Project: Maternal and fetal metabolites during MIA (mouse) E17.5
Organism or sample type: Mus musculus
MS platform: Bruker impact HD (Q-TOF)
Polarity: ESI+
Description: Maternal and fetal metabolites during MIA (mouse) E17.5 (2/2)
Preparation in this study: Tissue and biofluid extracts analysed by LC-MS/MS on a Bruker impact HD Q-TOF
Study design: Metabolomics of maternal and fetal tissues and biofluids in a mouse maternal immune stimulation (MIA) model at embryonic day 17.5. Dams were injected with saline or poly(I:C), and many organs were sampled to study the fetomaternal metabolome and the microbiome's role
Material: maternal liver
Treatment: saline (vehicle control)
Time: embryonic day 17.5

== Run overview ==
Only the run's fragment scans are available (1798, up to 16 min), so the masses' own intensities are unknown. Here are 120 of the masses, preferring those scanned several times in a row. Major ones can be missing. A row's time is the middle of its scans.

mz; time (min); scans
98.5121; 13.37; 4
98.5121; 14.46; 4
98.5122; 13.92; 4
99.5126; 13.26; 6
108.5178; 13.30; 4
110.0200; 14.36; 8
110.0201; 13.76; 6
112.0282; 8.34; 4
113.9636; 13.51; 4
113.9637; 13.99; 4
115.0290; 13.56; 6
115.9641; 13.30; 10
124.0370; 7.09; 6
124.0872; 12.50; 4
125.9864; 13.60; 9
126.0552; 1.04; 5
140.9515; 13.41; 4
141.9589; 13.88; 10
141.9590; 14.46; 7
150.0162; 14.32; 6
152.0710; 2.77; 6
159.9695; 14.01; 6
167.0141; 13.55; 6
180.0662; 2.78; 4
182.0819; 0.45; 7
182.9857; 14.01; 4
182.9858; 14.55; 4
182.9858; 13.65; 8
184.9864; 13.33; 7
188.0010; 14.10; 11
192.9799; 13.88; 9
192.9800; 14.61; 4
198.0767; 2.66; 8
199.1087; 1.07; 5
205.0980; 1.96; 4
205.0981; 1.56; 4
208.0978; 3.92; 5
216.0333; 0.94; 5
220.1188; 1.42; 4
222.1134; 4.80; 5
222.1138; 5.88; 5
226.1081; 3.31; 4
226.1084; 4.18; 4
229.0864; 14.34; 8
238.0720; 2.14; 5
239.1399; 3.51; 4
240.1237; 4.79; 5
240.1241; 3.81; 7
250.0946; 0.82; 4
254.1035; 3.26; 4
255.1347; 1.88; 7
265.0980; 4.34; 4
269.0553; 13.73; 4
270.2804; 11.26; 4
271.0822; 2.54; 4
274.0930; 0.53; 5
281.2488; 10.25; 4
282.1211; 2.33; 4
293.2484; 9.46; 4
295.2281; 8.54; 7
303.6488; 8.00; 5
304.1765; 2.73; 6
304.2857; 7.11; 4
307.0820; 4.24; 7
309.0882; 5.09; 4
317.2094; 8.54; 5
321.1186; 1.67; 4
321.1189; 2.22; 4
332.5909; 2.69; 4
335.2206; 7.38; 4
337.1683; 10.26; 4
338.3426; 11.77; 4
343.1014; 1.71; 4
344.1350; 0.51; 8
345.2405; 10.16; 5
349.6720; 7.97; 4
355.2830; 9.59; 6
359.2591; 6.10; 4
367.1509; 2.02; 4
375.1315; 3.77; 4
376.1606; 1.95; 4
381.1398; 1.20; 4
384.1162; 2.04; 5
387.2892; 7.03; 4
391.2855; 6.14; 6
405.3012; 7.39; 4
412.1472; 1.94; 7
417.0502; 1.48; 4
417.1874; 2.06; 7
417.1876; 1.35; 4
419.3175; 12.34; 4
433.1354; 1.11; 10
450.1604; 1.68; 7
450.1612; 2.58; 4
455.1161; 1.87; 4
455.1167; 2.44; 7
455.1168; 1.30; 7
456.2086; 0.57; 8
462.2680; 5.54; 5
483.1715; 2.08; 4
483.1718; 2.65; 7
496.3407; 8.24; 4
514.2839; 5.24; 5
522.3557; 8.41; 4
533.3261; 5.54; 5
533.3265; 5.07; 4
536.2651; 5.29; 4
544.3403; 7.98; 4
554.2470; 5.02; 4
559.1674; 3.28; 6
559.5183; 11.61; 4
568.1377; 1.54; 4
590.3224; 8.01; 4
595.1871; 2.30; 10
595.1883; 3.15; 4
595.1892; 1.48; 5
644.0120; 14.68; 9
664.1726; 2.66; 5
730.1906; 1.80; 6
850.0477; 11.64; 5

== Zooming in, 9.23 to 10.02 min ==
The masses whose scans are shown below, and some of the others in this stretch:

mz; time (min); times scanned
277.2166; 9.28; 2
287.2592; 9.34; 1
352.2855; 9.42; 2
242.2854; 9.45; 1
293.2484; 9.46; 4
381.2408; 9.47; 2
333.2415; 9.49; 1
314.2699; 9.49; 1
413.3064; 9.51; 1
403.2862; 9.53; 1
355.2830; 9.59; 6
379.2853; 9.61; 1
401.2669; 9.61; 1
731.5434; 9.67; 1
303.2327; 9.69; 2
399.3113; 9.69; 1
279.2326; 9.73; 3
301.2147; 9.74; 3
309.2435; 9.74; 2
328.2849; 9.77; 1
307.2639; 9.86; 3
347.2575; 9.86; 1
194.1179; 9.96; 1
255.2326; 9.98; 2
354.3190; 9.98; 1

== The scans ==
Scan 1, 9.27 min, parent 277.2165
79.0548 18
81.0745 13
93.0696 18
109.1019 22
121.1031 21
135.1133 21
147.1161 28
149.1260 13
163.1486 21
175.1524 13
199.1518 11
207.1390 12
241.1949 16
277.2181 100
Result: Ion formula C18H29O2+; adduct and structure open.

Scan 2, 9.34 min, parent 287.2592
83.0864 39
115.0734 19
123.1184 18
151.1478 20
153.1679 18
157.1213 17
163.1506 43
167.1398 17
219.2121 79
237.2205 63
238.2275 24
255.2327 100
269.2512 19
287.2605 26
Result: Ion formula C17H35O3+; adduct and structure open.

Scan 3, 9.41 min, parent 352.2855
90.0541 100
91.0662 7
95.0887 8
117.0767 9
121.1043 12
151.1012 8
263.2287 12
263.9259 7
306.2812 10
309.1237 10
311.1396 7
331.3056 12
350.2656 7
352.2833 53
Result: Likely the lipid FA 18:2 amide of alanine (C21H37NO3, [M+H]+).
Assigned peaks: 90.0541 C3H8NO2+; 306.2812 C20H36NO+ loss of CH2O2; 352.2833 precursor

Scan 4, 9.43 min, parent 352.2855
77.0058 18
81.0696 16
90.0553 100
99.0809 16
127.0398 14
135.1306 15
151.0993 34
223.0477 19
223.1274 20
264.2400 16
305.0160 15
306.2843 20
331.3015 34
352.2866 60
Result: Ion formula C21H38NO3+; adduct and structure open. Much of the strong signal is not assigned to this ion.

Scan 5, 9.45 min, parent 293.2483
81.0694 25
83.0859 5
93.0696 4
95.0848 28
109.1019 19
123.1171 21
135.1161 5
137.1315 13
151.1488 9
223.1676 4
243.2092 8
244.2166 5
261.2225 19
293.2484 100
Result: Ion formula C19H33O2+; adduct and structure open. Class: Fatty Acyls.
Assigned peaks: 81.0694 C6H9+; 83.0859 C6H11+; 93.0696 C7H9+; 95.0848 C7H11+; 109.1019 C8H13+; 123.1171 C9H15+; 135.1161 C10H15+; 151.1488 C11H19+; 261.2225 C18H29O+ loss of CH4O; 293.2484 precursor

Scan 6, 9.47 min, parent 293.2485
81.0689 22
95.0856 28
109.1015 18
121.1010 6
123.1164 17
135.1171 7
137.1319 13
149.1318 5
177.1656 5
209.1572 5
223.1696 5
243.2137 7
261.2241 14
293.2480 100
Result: Tentatively the lipid FA 18:3 methyl ester (C19H32O2, [M+H]+).
Assigned peaks: 95.0856 C7H11+; 109.1015 C8H13+; 121.1010 C9H13+; 123.1164 C9H15+; 135.1171 C10H15+; 137.1319 C10H17+; 149.1318 C11H17+; 223.1696 C14H23O2+ loss of C5H10; 293.2480 precursor

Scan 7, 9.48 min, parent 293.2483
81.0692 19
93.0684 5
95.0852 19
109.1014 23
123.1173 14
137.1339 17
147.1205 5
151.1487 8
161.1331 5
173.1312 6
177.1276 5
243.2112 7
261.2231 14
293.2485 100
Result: Tentatively the lipid FA 18:3 methyl ester (C19H32O2, [M+H]+).
Assigned peaks: 81.0692 C6H9+; 95.0852 C7H11+; 109.1014 C8H13+; 123.1173 C9H15+; 151.1487 C11H19+; 161.1331 C12H17+; 177.1276 C12H17O+; 243.2112 C18H27+; 261.2231 C18H29O+ loss of CH4O; 293.2485 precursor

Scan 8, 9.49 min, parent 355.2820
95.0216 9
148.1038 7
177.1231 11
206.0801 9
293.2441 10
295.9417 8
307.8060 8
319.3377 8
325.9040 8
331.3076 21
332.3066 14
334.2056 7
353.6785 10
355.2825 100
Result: Not annotated.

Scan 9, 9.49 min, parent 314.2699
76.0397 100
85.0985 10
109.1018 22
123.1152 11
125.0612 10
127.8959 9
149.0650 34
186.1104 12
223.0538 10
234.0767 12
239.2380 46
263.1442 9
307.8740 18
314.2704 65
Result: Tentatively N-palmitoylglycine, CCCCCCCCCCCCCCCC(=O)NCC(=O)O or a related isomer (C18H35NO3, [M+H]+). Class: Carboxylic acids and derivatives.
Assigned peaks: 76.0397 C2H6NO2+; 109.1018 C8H13+; 239.2380 C16H31O+ loss of C2H5NO2; 314.2704 precursor

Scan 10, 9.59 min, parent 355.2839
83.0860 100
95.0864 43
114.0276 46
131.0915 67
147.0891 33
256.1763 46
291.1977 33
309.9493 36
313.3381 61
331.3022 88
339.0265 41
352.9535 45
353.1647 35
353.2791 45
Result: Fragments with one fitting formula: 95.0864 C7H11+, 83.0860 C6H11+.

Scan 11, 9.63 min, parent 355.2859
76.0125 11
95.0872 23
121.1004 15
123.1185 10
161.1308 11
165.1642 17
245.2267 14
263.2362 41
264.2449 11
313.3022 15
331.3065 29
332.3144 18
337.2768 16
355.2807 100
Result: Fragments with one fitting formula: 165.1642 C12H21+.

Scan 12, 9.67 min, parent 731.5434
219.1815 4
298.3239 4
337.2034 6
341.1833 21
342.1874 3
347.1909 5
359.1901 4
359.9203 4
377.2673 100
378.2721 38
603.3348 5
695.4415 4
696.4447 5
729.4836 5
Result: Ion formula C42H76NaO8+; adduct and structure open. This scan alone may not settle the call.
Assigned peaks: 337.2034 C19H29O5+

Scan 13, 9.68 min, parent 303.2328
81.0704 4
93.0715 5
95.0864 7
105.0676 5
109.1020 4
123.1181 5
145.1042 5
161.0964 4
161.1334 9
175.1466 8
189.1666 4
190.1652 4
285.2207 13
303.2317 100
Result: Ion formula C20H31O2+; adduct and structure open.

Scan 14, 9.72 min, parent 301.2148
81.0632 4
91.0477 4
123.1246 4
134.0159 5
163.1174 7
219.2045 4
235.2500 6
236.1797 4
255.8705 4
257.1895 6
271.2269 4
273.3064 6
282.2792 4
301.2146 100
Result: Best ion formula, uncertain: C18H30NaO2+. Another ion of the same compound would help confirm this.

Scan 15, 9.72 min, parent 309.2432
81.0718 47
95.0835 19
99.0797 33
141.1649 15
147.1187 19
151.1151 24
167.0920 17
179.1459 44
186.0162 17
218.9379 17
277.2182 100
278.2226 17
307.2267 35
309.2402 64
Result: Unassigned.

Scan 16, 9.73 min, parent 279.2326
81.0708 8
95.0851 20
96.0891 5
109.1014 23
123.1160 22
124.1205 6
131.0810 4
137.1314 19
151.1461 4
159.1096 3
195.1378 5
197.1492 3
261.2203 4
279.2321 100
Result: Ion formula C18H31O2+; adduct and structure open.

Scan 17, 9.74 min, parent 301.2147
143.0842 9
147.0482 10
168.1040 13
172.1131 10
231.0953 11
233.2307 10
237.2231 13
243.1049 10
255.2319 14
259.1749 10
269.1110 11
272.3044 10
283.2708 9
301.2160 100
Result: Ion formula C18H30NaO2+; adduct and structure open. Another ion of the same compound would help confirm this.

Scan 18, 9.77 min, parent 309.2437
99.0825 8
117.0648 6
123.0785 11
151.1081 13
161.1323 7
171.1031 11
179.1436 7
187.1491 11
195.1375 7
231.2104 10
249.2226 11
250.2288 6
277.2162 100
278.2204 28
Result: Best ion formula, uncertain: C19H33O3+.
Assigned peaks: 161.1323 C12H17+; 179.1436 C12H19O+; 195.1375 C12H19O2+; 231.2104 C17H27+ loss of C2H6O3; 249.2226 C17H29O+ loss of C2H4O2; 277.2162 C18H29O2+ loss of CH4O

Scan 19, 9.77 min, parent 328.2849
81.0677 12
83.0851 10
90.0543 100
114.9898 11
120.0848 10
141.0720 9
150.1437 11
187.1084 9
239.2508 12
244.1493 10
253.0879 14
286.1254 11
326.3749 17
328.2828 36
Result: Ion formula C19H38NO3+; adduct and structure open.
Assigned peaks: 83.0851 C6H11+; 90.0543 C3H8NO2+; 328.2828 precursor
Structure candidates for C19H37NO3 [M+H]+, most likely first: 0.12 Ala-C16:0, CCCCCCCCCCCCCCCC(=O)NC(C)C(=O)O; 0.88 other

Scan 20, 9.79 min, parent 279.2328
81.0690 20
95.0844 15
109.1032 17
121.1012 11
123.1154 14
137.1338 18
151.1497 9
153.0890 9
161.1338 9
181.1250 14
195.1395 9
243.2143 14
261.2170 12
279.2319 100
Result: Ion formula C18H31O2+; adduct and structure open. This scan alone may not settle the call.

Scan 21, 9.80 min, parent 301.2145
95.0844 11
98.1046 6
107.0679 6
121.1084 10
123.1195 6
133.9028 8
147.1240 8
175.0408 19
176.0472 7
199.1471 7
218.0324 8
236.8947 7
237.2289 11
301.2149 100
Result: Best ion formula, uncertain: C18H30NaO2+. Another ion of the same compound would help confirm this.

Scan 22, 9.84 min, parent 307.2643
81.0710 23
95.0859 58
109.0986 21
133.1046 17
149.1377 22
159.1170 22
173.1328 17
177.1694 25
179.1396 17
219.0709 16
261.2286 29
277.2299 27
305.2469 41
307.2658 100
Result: Fragments with one fitting formula: 95.0859 C7H11+.

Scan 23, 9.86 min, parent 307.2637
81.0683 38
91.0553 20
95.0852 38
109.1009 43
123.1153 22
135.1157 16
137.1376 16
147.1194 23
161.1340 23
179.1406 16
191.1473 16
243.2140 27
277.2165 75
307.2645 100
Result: Ion formula C20H35O2+; adduct and structure open. This scan alone may not settle the call.

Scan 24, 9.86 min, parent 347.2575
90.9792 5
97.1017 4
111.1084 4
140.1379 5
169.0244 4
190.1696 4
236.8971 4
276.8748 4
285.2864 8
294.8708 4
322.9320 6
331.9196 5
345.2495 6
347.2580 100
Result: Best ion formula, uncertain: C20H36NaO3+. Another ion of the same compound would help confirm this.

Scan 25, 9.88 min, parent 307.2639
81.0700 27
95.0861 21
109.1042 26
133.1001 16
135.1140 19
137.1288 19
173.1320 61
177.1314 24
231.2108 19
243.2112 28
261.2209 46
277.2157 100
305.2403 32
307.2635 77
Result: Tentatively the lipid FA 18:3 ethyl ester (C20H34O2, [M+H]+).

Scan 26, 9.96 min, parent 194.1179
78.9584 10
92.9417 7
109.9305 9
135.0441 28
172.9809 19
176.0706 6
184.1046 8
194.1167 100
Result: Best ion formula, uncertain: C11H16NO2+.

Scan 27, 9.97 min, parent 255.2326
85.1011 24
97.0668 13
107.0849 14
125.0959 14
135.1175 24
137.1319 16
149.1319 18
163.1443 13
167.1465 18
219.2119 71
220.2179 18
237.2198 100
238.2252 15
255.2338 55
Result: Ion formula C16H31O2+; adduct and structure open. This scan alone may not settle the call.

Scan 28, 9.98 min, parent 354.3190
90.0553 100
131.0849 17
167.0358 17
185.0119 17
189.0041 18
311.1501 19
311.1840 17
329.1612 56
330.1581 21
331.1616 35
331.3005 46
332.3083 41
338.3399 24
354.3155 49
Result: Fragments with one fitting formula: 131.0849 C10H11+, 90.0553 C3H8NO2+.

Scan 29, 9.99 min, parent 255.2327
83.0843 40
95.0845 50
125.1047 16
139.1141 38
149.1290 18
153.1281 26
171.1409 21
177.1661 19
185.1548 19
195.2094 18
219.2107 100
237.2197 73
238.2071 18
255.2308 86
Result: Ion formula C16H31O2+; adduct and structure open.

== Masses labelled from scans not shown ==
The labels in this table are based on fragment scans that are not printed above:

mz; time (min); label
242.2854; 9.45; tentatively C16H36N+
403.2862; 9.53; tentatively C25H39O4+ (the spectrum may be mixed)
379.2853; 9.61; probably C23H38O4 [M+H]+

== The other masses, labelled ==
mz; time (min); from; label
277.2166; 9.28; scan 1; probably C18H29O2+
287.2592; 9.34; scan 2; probably C17H35O3+
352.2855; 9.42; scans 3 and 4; likely FA 18:2 amide of alanine, C21H37NO3 [M+H]+
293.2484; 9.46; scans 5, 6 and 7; tentatively FA 18:3 methyl ester, C19H32O2 [M+H]+
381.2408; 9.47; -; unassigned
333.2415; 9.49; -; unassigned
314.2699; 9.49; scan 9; tentatively N-palmitoylglycine or an isomer, C18H35NO3 [M+H]+
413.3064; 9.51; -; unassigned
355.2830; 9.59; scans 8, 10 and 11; unassigned
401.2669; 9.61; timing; probably [M+Na]+ of the molecule that gives 379.2853 (C23H38O4)
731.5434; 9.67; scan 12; probably C42H76NaO8+
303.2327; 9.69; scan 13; probably C20H31O2+
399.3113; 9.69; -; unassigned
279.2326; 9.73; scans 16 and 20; probably C18H31O2+
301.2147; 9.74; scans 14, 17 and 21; tentatively C18H30NaO2+
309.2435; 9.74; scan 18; tentatively C19H33O3+
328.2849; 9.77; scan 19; C19H38NO3+
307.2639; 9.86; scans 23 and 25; tentatively FA 18:3 ethyl ester, C20H34O2 [M+H]+
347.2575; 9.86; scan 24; tentatively C20H36NaO3+
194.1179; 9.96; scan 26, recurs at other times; tentatively C11H16NO2+ (perhaps background, or a peak's tail)
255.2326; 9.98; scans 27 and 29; probably C16H31O2+
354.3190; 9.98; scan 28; unassigned

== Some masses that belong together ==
- At 9.61 min, 2 masses probably come from one molecule, C23H38O4: 379.2853 [M+H]+ and 401.2669 [M+Na]+.